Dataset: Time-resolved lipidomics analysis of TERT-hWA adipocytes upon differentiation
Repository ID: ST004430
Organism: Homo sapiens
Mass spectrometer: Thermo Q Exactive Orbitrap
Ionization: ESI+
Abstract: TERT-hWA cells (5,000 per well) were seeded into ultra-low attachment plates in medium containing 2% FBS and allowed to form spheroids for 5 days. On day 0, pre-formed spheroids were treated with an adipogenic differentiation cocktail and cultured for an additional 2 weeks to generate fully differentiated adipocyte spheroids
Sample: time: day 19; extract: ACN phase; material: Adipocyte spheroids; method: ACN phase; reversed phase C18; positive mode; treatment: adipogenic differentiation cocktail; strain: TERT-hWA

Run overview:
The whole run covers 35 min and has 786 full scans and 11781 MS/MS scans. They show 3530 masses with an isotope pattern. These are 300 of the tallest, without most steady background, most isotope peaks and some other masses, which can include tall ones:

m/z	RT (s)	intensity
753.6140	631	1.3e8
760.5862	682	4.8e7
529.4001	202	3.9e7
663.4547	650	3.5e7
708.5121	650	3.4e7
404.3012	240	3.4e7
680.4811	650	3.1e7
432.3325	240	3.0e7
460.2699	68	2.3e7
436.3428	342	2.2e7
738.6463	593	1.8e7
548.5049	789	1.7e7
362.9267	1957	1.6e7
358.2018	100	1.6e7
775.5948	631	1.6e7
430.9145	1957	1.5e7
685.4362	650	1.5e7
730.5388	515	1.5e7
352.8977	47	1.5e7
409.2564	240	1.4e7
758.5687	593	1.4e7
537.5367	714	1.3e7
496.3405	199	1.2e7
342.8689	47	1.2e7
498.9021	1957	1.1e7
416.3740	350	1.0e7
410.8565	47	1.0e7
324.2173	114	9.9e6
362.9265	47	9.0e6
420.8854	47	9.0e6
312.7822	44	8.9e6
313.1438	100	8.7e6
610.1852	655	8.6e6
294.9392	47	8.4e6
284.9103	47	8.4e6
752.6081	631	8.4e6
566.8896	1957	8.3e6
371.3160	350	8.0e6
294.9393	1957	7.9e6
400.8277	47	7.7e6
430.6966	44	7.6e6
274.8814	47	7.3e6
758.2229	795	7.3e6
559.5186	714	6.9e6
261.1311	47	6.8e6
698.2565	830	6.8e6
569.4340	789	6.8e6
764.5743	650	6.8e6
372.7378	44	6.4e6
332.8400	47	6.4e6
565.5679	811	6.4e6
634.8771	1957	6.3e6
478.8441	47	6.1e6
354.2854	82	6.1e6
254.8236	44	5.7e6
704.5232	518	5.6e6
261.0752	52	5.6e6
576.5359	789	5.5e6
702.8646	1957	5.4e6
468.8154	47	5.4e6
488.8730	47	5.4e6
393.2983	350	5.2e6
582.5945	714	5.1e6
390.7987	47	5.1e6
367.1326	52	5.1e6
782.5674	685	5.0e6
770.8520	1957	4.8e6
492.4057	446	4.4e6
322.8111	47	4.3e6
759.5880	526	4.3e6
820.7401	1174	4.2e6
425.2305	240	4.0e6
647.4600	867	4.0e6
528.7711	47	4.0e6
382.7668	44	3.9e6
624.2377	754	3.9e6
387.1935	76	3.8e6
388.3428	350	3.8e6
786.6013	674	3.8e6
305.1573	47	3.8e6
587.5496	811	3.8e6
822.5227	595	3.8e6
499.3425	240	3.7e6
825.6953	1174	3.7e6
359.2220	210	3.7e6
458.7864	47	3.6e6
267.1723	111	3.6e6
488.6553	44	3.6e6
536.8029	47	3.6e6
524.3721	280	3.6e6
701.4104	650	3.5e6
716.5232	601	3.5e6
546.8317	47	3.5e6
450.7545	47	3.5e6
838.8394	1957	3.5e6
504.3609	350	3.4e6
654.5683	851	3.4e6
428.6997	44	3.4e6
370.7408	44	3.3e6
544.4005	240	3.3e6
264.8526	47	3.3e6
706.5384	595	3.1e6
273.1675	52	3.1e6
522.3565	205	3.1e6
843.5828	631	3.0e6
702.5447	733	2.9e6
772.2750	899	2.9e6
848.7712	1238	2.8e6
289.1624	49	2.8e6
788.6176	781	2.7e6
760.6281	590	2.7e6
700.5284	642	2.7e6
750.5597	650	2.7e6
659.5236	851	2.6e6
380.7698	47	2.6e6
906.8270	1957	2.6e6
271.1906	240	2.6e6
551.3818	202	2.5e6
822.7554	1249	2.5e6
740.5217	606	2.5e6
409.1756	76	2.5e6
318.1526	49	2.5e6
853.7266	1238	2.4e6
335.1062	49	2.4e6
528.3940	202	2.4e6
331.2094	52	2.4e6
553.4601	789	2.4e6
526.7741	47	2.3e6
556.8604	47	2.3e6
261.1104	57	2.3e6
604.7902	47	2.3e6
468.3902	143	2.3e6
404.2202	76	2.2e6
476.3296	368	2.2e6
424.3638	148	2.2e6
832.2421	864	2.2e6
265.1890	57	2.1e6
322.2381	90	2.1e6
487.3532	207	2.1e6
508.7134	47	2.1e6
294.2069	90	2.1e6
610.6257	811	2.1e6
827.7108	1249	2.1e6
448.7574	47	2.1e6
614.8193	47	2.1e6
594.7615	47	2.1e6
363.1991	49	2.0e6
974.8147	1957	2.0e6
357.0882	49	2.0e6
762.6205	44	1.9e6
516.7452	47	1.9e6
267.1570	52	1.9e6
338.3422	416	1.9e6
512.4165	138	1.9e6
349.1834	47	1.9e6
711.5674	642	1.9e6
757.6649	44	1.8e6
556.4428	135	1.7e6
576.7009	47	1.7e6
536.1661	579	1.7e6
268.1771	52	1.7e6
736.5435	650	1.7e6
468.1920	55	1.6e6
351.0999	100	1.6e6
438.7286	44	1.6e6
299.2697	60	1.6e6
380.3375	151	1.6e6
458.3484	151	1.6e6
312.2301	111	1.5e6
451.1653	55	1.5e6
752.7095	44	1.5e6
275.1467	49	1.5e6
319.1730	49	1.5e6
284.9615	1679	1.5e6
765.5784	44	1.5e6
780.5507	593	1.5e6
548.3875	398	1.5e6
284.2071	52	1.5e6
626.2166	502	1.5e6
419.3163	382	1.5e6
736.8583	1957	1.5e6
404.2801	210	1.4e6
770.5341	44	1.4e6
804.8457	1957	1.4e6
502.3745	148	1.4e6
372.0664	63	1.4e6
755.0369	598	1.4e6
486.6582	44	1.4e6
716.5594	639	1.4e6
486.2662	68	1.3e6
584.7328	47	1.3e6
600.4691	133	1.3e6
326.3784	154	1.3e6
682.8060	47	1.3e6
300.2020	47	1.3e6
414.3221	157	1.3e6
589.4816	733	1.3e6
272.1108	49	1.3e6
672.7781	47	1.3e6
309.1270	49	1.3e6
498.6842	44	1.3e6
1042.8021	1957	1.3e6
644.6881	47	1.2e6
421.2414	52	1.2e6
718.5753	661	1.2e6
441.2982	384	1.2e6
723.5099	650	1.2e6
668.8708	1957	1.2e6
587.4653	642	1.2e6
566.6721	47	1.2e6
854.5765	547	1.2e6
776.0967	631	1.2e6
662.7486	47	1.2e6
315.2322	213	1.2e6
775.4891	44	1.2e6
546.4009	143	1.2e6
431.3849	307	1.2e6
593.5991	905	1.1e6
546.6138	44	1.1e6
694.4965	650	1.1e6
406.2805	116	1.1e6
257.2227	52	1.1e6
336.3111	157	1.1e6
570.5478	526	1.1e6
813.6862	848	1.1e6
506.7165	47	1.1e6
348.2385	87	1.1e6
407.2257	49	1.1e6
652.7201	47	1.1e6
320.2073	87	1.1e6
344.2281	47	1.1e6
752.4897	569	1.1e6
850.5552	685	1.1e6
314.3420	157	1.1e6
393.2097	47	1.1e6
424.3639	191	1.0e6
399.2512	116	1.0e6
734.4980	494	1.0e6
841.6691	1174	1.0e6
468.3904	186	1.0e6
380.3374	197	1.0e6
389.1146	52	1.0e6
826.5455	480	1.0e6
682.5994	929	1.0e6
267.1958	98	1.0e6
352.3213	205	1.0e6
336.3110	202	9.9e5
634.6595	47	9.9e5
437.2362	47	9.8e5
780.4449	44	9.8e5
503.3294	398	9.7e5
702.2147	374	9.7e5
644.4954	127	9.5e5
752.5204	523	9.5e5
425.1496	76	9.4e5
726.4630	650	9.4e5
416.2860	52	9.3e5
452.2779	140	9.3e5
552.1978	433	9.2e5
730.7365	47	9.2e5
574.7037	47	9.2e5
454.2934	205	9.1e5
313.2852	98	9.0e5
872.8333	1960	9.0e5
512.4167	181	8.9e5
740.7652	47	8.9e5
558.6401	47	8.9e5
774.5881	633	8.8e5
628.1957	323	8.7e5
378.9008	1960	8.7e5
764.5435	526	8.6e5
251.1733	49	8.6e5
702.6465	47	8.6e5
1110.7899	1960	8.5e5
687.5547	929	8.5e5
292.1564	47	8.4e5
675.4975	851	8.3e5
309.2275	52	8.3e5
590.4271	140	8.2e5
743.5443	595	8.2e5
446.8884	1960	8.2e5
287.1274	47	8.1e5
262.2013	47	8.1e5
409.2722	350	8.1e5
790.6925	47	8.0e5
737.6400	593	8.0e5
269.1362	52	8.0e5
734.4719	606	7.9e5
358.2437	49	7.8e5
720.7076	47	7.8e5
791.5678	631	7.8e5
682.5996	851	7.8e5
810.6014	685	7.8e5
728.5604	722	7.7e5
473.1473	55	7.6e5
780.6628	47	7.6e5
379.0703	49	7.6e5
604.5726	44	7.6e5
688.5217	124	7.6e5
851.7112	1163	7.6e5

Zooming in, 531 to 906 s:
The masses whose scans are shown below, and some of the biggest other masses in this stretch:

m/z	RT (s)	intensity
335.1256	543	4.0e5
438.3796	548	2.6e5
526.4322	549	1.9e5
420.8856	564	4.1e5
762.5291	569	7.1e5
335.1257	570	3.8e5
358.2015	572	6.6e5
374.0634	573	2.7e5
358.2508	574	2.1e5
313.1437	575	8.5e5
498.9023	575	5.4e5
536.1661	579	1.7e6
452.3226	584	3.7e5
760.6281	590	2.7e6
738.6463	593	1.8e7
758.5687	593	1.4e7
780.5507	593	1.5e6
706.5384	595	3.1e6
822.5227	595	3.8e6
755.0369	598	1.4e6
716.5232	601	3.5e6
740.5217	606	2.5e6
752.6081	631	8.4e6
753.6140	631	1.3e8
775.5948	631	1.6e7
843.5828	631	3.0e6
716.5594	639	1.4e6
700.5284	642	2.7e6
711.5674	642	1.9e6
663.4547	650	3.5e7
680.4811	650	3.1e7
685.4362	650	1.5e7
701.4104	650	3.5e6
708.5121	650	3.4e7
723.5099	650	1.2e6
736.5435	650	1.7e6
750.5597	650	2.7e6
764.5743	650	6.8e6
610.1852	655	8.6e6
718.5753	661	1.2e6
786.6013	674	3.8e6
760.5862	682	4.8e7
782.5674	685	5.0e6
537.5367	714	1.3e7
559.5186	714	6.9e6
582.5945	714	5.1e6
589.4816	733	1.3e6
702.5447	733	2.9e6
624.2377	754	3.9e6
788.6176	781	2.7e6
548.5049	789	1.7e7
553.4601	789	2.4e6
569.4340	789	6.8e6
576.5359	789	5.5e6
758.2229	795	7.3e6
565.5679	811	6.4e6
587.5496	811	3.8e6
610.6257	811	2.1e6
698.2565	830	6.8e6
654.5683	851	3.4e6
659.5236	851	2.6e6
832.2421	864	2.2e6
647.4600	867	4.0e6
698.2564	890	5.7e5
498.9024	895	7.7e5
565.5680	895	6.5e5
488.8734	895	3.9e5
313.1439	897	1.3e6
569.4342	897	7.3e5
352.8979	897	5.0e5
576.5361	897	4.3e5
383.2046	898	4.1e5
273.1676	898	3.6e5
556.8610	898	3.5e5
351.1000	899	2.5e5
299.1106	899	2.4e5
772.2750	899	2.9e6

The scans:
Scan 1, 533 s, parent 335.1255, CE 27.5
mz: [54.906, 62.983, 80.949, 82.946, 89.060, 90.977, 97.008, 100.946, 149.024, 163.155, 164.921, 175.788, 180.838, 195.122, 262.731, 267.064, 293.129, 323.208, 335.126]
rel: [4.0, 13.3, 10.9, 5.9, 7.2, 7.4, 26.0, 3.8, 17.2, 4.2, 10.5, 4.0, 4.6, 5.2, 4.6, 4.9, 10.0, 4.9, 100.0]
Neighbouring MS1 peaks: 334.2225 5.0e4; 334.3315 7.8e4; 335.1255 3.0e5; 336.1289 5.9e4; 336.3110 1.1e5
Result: Ion formula C19H20NaO4+; adduct and structure open. Another ion of the same compound would help confirm this.

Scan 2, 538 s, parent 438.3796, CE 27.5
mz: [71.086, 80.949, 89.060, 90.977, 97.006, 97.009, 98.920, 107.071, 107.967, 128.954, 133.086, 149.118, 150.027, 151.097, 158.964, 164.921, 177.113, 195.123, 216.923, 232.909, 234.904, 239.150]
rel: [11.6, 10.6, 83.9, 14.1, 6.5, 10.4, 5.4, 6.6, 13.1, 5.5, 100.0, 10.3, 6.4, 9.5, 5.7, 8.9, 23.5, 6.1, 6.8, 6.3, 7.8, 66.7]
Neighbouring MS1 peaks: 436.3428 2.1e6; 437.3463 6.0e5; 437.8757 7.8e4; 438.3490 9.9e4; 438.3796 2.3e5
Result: Likely formula C23H48O6 ([M+NH4]+, ion C23H52NO6+). (p = 0.86). Class: Organooxygen compounds.
Candidates for C23H48O6 [M+NH4]+, with the chance of each: 2-[2-[2-[2-(2-tridecoxyethoxy)ethoxy]ethoxy]ethoxy]ethanol, CCCCCCCCCCCCCOCCOCCOCCOCCOCCO 13% | CCCCCCCCCCCC(C)OCCOCCOCCOCCOCCO (in silico) 8% | CCCCCCCC(CCCCC)OCCOCCOCCOCCOCCO 3% | not listed 76%
Peaks: m/z 71.086 C5H11+ | m/z 107.071 C4H11O3+ | m/z 149.118 C7H17O3+ | m/z 151.097 C6H15O4+ | m/z 195.123 C8H19O5+ | m/z 239.150 C10H23O6+ (C13H29N lost)

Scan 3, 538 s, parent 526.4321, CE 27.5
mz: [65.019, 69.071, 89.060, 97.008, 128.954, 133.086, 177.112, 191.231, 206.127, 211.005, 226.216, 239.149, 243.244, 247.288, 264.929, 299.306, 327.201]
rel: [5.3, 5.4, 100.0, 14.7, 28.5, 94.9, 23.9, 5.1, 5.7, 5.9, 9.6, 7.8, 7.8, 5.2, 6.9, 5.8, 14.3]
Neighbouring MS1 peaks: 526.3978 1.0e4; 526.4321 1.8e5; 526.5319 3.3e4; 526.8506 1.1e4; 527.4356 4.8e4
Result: Likely formula C27H56O8 ([M+NH4]+, ion C27H60NO8+). (p = 0.90). Class: Organooxygen compounds.
Candidates for C27H56O8 [M+NH4]+, with the chance of each: CCCCCCCCCCCCCOCCOCCOCCOCCOCCOCCOCCO 27% | CC(C)CCCCCCCCCCOCCOCCOCCOCCOCCOCCOCCO 7% | CCCCCCCCCCCC(C)OCCOCCOCCOCCOCCOCCOCCO (in silico) 4% | not listed 62%
Peaks: m/z 69.071 C5H9+ | m/z 239.149 C10H23O6+

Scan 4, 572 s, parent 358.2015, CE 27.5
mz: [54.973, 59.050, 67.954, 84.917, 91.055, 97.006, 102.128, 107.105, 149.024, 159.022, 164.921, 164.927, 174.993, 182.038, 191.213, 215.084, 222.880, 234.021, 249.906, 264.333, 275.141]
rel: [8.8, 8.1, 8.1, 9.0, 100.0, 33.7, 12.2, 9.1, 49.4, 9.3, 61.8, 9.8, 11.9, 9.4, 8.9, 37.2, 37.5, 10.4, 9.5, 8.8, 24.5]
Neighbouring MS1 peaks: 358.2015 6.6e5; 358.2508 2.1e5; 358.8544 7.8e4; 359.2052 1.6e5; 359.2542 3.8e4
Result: Best ion formula, uncertain: C21H28NO4+. This spectrum alone may not be enough to confirm it. Some main peaks are unassigned, so the spectrum may be mixed.

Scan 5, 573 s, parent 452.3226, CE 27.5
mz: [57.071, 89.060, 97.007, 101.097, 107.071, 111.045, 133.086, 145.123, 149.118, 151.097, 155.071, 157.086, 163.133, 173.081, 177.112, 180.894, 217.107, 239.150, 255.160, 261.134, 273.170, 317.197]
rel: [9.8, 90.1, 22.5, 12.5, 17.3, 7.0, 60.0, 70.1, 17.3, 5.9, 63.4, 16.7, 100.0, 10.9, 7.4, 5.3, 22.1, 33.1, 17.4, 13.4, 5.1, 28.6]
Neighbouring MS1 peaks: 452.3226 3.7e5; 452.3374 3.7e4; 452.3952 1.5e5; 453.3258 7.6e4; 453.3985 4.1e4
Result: Likely Bis[2-(2-butoxyethoxy)ethyl] hexandioate, CCCCOCCOCCOC(=O)CCCCC(=O)OCCOCCOCCCC (C22H42O8, [M+NH4]+). (p = 0.71).
Candidates for C22H42O8 [M+NH4]+, with the chance of each: Bis[2-(2-butoxyethoxy)ethyl] hexandioate, CCCCOCCOCCOC(=O)CCCCC(=O)OCCOCCOCCCC 71% | not listed 29%
Peaks: m/z 57.071 C4H9+ (piece *CCCC) | m/z 89.060 C4H9O2+ | m/z 101.097 C6H13O+ (piece *CCOCCCC) | m/z 107.071 C4H11O3+ | m/z 111.045 C6H7O2+ | m/z 133.086 C6H13O3+ | m/z 145.123 C8H17O2+ (piece *CCOCCOCCCC) | m/z 149.118 C7H17O3+ | m/z 151.097 C6H15O4+ | m/z 155.071 C8H11O3+ | m/z 157.086 C8H13O3+ | m/z 163.133 C8H19O3+ (piece *OCCOCCOCCCC) | m/z 173.081 C8H13O4+ | m/z 177.112 C8H17O4+ | m/z 217.107 C10H17O5+ | m/z 239.150 C10H23O6+

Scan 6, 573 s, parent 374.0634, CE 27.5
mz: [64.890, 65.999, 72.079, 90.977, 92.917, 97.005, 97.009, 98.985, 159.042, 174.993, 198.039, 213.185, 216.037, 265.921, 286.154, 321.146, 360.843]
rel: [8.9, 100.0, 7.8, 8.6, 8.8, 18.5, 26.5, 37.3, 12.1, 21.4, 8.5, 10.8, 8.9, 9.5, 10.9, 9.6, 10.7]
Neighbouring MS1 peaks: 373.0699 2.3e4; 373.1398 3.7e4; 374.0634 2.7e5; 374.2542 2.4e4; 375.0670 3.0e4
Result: Reads as inorganic or metal-containing ion. A better scan would help confirm this. (p = 0.78)

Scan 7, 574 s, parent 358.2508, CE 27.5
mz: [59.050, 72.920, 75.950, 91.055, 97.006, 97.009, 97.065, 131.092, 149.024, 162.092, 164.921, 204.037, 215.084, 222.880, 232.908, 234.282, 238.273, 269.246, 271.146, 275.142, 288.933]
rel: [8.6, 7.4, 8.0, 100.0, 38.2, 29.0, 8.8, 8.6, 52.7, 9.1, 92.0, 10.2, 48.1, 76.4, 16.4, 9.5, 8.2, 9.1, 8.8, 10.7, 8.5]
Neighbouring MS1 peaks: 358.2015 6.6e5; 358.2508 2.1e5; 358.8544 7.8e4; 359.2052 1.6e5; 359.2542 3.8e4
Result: Fragments with one fitting formula: 97.065 C6H9O+, 91.055 C7H7+. Often a marker: 91.055 (benzyl or tropylium); isomers are possible. Formula: undetermined. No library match. The spectrum may be mixed.

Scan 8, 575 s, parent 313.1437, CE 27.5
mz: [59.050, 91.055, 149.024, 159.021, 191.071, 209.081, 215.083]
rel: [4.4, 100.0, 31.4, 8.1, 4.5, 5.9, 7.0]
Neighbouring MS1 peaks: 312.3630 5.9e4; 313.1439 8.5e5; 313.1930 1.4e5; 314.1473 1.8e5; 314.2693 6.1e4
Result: [M+H]+ of C19H20O4; probably Benzyl butyl phthalate, CCCCOC(=O)c1ccccc1C(=O)OCc1ccccc1 or a near isomer. (p = 0.83). Class: Benzene and substituted derivatives.
Peaks: m/z 59.050 C3H7O+ | m/z 91.055 C7H7+ | m/z 149.024 C8H5O3+ (C11H16O lost) | m/z 191.071 C11H11O3+ (C8H10O lost) | m/z 209.081 C11H13O4+ (C8H8 lost)

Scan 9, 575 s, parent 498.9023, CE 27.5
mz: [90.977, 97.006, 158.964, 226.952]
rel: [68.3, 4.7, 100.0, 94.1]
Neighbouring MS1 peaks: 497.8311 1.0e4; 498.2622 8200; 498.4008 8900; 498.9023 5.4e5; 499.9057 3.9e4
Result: Reads as salt cluster ion. (p = 0.96)

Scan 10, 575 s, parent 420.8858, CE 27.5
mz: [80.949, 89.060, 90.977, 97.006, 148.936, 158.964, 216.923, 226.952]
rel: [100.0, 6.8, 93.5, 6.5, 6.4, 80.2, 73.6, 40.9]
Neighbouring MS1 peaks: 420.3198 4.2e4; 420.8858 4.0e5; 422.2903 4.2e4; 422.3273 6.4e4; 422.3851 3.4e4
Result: Reads as inorganic or metal-containing ion. (p = 0.80)

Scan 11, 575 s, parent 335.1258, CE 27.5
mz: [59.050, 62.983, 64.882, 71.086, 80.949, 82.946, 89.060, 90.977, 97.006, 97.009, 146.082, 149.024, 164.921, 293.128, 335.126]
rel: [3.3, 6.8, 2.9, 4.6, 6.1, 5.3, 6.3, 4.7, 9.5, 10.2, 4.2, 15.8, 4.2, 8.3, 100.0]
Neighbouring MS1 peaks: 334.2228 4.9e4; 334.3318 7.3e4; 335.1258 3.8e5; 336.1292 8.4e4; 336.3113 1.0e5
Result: Ion formula C19H20NaO4+; adduct and structure open. Another ion of the same compound would help confirm this.

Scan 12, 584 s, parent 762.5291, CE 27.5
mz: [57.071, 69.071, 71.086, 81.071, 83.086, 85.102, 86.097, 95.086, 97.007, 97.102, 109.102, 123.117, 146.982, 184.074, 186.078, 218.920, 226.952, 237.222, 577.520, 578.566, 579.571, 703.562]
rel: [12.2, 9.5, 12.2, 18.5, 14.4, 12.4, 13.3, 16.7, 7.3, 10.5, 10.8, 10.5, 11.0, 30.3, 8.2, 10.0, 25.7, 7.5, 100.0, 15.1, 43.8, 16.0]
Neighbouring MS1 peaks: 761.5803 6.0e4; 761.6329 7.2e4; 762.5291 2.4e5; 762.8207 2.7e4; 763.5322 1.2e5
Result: Likely formula C40H76NO10P ([M+H]+, ion C40H77NO10P+). (p = 0.95). Class: Glycerophospholipids.
Peaks: m/z 57.071 C4H9+ | m/z 69.071 C5H9+ | m/z 71.086 C5H11+ | m/z 81.071 C6H9+ | m/z 83.086 C6H11+ | m/z 85.102 C6H13+ | m/z 86.097 C5H12N+ | m/z 95.086 C7H11+ | m/z 97.102 C7H13+ | m/z 109.102 C8H13+ | m/z 123.117 C9H15+ | m/z 184.074 C5H15NO4P+ | m/z 237.222 C16H29O+ | m/z 577.520 C37H69O4+ (C3H8NO6P lost)

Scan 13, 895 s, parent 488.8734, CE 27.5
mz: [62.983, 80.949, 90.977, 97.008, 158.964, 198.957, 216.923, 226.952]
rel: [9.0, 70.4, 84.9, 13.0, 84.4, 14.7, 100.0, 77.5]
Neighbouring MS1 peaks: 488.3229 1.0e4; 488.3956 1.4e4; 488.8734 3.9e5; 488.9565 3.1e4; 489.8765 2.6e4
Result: Reads as inorganic or metal-containing ion. (p = 0.80)

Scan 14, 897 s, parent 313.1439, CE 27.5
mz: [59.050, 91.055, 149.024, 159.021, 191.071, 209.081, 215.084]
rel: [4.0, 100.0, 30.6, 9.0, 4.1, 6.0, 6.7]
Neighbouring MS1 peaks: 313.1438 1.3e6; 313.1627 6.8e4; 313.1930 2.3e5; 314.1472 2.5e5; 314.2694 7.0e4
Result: [M+H]+ of C19H20O4; probably Benzyl butyl phthalate, CCCCOC(=O)c1ccccc1C(=O)OCc1ccccc1 or a near isomer. (p = 0.83). Class: Benzene and substituted derivatives.
Peaks: m/z 59.050 C3H7O+ | m/z 91.055 C7H7+ | m/z 149.024 C8H5O3+ (C11H16O lost) | m/z 191.071 C11H11O3+ (C8H10O lost) | m/z 209.081 C11H13O4+ (C8H8 lost)

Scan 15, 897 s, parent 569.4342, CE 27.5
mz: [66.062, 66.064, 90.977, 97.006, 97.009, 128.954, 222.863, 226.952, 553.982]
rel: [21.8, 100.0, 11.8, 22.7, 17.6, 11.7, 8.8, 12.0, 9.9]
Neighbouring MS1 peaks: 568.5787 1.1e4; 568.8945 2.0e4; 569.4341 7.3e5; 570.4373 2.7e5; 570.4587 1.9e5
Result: Ion formula C35H62KO3+; adduct and structure open. Another ion of the same compound would help confirm this. Some main peaks are unassigned, so the spectrum may be mixed.

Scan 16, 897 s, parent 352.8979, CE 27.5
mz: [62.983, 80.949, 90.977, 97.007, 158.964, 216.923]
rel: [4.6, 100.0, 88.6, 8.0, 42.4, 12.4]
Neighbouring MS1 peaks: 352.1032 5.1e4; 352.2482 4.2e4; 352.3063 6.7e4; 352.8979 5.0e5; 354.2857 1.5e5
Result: Reads as inorganic or metal-containing ion. (p = 0.80)

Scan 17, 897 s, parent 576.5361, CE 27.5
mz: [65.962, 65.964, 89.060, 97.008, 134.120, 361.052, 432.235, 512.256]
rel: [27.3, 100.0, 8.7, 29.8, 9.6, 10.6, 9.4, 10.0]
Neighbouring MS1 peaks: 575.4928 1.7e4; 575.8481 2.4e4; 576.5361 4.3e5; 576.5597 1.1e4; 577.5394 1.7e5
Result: Best ion formula, uncertain: C37H70NO3+. A better scan would help confirm this. Some main peaks are unassigned, so the spectrum may be mixed.

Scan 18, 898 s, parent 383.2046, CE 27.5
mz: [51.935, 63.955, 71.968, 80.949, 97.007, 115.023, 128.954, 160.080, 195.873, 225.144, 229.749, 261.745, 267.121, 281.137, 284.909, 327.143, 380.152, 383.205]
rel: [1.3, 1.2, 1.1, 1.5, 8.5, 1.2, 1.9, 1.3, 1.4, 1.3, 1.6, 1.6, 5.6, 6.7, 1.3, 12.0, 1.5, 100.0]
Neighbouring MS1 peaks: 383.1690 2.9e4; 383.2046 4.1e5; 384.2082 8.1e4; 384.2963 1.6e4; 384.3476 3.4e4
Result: Ion formula C18H32NaO7+; adduct and structure open. A better scan would help confirm this.

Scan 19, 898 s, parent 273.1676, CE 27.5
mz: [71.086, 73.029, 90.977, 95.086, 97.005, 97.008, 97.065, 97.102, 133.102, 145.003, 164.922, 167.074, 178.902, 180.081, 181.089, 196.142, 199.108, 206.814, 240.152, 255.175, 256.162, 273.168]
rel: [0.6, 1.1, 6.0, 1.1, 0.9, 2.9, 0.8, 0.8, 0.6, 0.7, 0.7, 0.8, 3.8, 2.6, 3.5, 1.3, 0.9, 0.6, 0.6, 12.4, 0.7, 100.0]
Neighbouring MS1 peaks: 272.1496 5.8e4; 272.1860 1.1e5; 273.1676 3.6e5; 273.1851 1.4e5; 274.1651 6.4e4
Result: Ion formula C12H26NaO5+; adduct and structure open. Another ion of the same compound would help confirm this.

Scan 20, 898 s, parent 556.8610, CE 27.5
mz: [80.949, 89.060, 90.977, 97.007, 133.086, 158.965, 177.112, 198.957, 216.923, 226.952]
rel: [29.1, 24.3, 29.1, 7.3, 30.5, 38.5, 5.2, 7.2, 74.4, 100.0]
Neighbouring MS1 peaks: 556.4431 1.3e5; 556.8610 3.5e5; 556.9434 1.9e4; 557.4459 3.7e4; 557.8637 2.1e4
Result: Reads as inorganic or metal-containing ion. (p = 0.80)

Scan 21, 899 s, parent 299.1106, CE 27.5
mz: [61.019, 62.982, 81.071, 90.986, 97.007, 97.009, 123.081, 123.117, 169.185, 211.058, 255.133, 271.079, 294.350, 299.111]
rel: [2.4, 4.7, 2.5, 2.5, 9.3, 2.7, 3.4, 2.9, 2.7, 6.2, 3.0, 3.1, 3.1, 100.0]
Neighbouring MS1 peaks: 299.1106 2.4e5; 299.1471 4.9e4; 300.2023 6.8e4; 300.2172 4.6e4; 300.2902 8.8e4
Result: Ion formula C12H20NaO7+; adduct and structure open. A better scan would help confirm this.

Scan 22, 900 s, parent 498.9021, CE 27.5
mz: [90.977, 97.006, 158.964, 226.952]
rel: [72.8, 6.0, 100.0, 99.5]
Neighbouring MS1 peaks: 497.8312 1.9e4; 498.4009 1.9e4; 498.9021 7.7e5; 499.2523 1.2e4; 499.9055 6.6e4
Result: Reads as salt cluster ion. (p = 0.96)

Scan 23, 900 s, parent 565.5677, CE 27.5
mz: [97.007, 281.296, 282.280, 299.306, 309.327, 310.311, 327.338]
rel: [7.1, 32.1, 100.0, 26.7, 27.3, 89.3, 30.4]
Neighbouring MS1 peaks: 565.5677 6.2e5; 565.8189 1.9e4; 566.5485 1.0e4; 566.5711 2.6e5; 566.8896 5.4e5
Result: [M+H]+ of C36H72N2O2; probably N-[2-(hexadecanoylamino)ethyl]octadecanamide, CCCCCCCCCCCCCCCCCC(=O)NCCNC(=O)CCCCCCCCCCCCCCC or a near isomer. (p = 0.73). Class: Fatty Acyls.
Peaks: m/z 281.296 C18H37N2+ | m/z 282.280 C18H36NO+ | m/z 299.306 C18H39N2O+ | m/z 309.327 C20H41N2+ | m/z 310.311 C20H40NO+ | m/z 327.338 C20H43N2O+

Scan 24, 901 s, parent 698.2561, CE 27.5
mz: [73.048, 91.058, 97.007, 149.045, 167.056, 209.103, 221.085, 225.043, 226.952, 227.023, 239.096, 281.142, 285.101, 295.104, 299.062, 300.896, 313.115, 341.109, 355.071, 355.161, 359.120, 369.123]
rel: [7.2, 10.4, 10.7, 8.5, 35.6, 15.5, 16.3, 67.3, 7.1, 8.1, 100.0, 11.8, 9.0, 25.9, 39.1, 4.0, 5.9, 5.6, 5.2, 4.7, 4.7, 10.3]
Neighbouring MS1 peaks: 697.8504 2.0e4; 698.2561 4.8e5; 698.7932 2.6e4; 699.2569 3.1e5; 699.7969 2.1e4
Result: Reads as siloxane background ion. (p = 0.95)

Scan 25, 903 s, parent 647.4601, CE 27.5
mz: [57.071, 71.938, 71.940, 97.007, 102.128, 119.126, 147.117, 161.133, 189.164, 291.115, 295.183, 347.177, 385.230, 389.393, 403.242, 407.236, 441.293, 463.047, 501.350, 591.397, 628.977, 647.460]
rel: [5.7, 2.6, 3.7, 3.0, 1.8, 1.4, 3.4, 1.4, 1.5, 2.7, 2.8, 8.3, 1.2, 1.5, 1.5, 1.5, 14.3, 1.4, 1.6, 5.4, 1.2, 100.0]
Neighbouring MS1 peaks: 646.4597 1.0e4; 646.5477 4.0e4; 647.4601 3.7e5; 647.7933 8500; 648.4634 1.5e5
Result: Tentatively Irgafos 168, CC(C)(C)c1ccc(OP(Oc2ccc(C(C)(C)C)cc2C(C)(C)C)Oc2ccc(C(C)(C)C)cc2C(C)(C)C)c(C(C)(C)C)c1 (C42H63O3P, [M+H]+). (p = 0.59). Class: Benzene and substituted derivatives.
Candidates for C42H63O3P [M+H]+, with the chance of each: Irgafos 168, CC(C)(C)c1ccc(OP(Oc2ccc(C(C)(C)C)cc2C(C)(C)C)Oc2ccc(C(C)(C)C)cc2C(C)(C)C)c(C(C)(C)C)c1 59% | tris(3,5-ditert-butylphenyl) phosphite, CC(C)(C)c1cc(OP(Oc2cc(C(C)(C)C)cc(C(C)(C)C)c2)Oc2cc(C(C)(C)C)cc(C(C)(C)C)c2)cc(C(C)(C)C)c1 7% | not listed 34%
Peaks: m/z 57.071 C4H9+ | m/z 147.117 C11H15+ | m/z 161.133 C12H17+ | m/z 189.164 C14H21+ | m/z 291.115 C16H20O3P+ | m/z 347.177 C20H28O3P+ | m/z 403.242 C24H36O3P+ | m/z 501.350 C31H50O3P+ (C11H14 lost) | m/z 591.397 C38H56O3P+ (C4H8 lost) | m/z 647.460 C42H64O3P+ precursor

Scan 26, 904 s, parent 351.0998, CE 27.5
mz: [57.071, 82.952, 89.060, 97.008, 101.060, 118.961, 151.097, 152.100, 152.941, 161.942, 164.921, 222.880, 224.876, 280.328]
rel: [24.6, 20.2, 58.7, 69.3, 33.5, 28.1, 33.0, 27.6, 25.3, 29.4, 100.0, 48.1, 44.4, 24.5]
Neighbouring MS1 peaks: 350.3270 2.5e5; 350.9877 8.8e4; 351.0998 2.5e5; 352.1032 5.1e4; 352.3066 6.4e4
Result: Ion formula C19H20KO4+; adduct and structure open. Another ion of the same compound would help confirm this.

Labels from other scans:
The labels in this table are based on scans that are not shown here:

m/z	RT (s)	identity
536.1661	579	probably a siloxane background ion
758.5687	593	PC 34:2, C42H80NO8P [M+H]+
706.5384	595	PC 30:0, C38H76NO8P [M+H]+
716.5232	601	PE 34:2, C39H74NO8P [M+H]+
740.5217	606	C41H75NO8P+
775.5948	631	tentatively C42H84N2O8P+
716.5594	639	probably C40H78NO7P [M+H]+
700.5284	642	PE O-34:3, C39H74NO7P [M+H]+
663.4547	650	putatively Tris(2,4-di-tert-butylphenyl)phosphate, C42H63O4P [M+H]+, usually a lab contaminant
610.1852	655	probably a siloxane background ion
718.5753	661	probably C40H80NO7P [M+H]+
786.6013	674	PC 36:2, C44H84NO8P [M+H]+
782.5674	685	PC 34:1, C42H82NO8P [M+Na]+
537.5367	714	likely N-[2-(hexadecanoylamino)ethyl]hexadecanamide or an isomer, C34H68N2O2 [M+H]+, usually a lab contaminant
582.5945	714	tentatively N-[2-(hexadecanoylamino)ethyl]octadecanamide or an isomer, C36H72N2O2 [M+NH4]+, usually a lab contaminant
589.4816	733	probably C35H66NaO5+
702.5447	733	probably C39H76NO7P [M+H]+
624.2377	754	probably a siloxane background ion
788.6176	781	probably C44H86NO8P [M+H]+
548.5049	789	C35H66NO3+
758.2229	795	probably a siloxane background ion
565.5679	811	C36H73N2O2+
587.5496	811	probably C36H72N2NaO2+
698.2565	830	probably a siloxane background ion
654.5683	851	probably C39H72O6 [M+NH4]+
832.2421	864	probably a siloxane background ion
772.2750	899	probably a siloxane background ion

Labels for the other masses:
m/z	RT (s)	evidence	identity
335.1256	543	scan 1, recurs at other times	probably C19H20NaO4+ (perhaps background, or a peak's tail)
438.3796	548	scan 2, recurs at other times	probably C23H48O6 [M+NH4]+ (perhaps background, or a peak's tail)
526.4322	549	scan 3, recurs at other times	probably C27H56O8 [M+NH4]+ (perhaps background, or a peak's tail)
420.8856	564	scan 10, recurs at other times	probably an inorganic or metal-containing ion (perhaps background, or a peak's tail)
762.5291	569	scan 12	probably C40H76NO10P [M+H]+
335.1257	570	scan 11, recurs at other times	probably C19H20NaO4+ (perhaps background, or a peak's tail)
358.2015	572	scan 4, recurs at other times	tentatively C21H28NO4+ (the spectrum may be mixed) (perhaps background, or a peak's tail)
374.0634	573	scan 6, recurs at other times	probably an inorganic or metal-containing ion (perhaps background, or a peak's tail)
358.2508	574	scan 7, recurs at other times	not assigned (perhaps background, or a peak's tail)
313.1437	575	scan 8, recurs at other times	likely Benzyl butyl phthalate or an isomer, C19H20O4 [M+H]+, usually a lab contaminant (perhaps background, or a peak's tail)
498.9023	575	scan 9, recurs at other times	probably a salt cluster ion (perhaps background, or a peak's tail)
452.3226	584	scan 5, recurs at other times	likely Bis[2-(2-butoxyethoxy)ethyl] hexandioate, C22H42O8 [M+NH4]+, usually a lab contaminant (perhaps background, or a peak's tail)
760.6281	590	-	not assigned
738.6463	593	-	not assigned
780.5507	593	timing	probably [M+Na]+ of the molecule that gives 758.5687 (PC 34:2)
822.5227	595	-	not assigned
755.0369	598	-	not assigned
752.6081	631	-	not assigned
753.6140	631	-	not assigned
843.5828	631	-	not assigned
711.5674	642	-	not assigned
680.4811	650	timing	probably [M+NH4]+ of the molecule that gives 663.4547 (putatively Tris(2,4-di-tert-butylphenyl)phosphate), usually a lab contaminant
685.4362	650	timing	probably [M+Na]+ of the molecule that gives 663.4547 (putatively Tris(2,4-di-tert-butylphenyl)phosphate), usually a lab contaminant
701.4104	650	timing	probably [M+K]+ of the molecule that gives 663.4547 (putatively Tris(2,4-di-tert-butylphenyl)phosphate), usually a lab contaminant
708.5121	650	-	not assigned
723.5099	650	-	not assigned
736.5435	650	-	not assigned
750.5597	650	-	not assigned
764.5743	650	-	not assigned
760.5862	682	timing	probably [M+H]+ of the molecule that gives 782.5674 (PC 34:1)
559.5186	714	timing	probably [M+Na]+ of the molecule that gives 537.5367 (likely N-[2-(hexadecanoylamino)ethyl]hexadecanamide or an isomer), usually a lab contaminant
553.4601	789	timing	probably [M+Na]+ of the molecule that gives 548.5049 (C35H62O3)
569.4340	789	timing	probably [M+K]+ of the molecule that gives 548.5049 (C35H62O3)
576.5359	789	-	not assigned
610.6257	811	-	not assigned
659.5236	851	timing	probably [M+Na]+ of the molecule that gives 654.5683 (C39H72O6)
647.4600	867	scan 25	tentatively Irgafos 168, C42H63O3P [M+H]+, usually a lab contaminant
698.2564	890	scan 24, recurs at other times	probably a siloxane background ion (perhaps background, or a peak's tail)
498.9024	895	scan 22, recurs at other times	probably a salt cluster ion (perhaps background, or a peak's tail)
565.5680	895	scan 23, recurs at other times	likely N-[2-(hexadecanoylamino)ethyl]octadecanamide or an isomer, C36H72N2O2 [M+H]+, usually a lab contaminant (perhaps background, or a peak's tail)
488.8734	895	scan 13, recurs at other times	probably an inorganic or metal-containing ion (perhaps background, or a peak's tail)
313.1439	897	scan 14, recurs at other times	likely Benzyl butyl phthalate or an isomer, C19H20O4 [M+H]+, usually a lab contaminant (perhaps background, or a peak's tail)
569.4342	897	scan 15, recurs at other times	probably C35H62KO3+ (the spectrum may be mixed) (perhaps background, or a peak's tail)
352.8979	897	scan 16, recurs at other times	probably an inorganic or metal-containing ion (perhaps background, or a peak's tail)
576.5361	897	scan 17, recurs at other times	tentatively C37H70NO3+ (the spectrum may be mixed) (perhaps background, or a peak's tail)
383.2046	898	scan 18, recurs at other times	probably C18H32NaO7+ (perhaps background, or a peak's tail)
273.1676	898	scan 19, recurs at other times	probably C12H26NaO5+ (perhaps background, or a peak's tail)
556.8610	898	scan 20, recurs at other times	probably an inorganic or metal-containing ion (perhaps background, or a peak's tail)
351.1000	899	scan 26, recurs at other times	probably C19H20KO4+ (perhaps background, or a peak's tail)
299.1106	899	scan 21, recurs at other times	probably C12H20NaO7+ (perhaps background, or a peak's tail)

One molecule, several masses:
- At 593 s, 2 masses probably come from one molecule, PC 34:2 (C42H80NO8P): 758.5687 [M+H]+ and 780.5507 [M+Na]+.
- At 650 s, 4 masses probably come from one molecule, putatively Tris(2,4-di-tert-butylphenyl)phosphate (C42H63O4P), usually a lab contaminant: 663.4547 [M+H]+, 685.4362 [M+Na]+, 680.4811 [M+NH4]+ and 701.4104 [M+K]+.
- At 685 s, 2 masses probably come from one molecule, PC 34:1 (C42H82NO8P): 782.5674 [M+Na]+ and 760.5862 [M+H]+.
- At 714 s, 2 masses probably come from one molecule, likely N-[2-(hexadecanoylamino)ethyl]hexadecanamide or an isomer (C34H68N2O2), usually a lab contaminant: 537.5367 [M+H]+ and 559.5186 [M+Na]+.
- At 789 s, 3 masses probably come from one molecule, C35H62O3: 548.5049 [M+NH4]+, 553.4601 [M+Na]+ and 569.4340 [M+K]+.
- At 851 s, 2 masses probably come from one molecule, C39H72O6: 654.5683 [M+NH4]+ and 659.5236 [M+Na]+.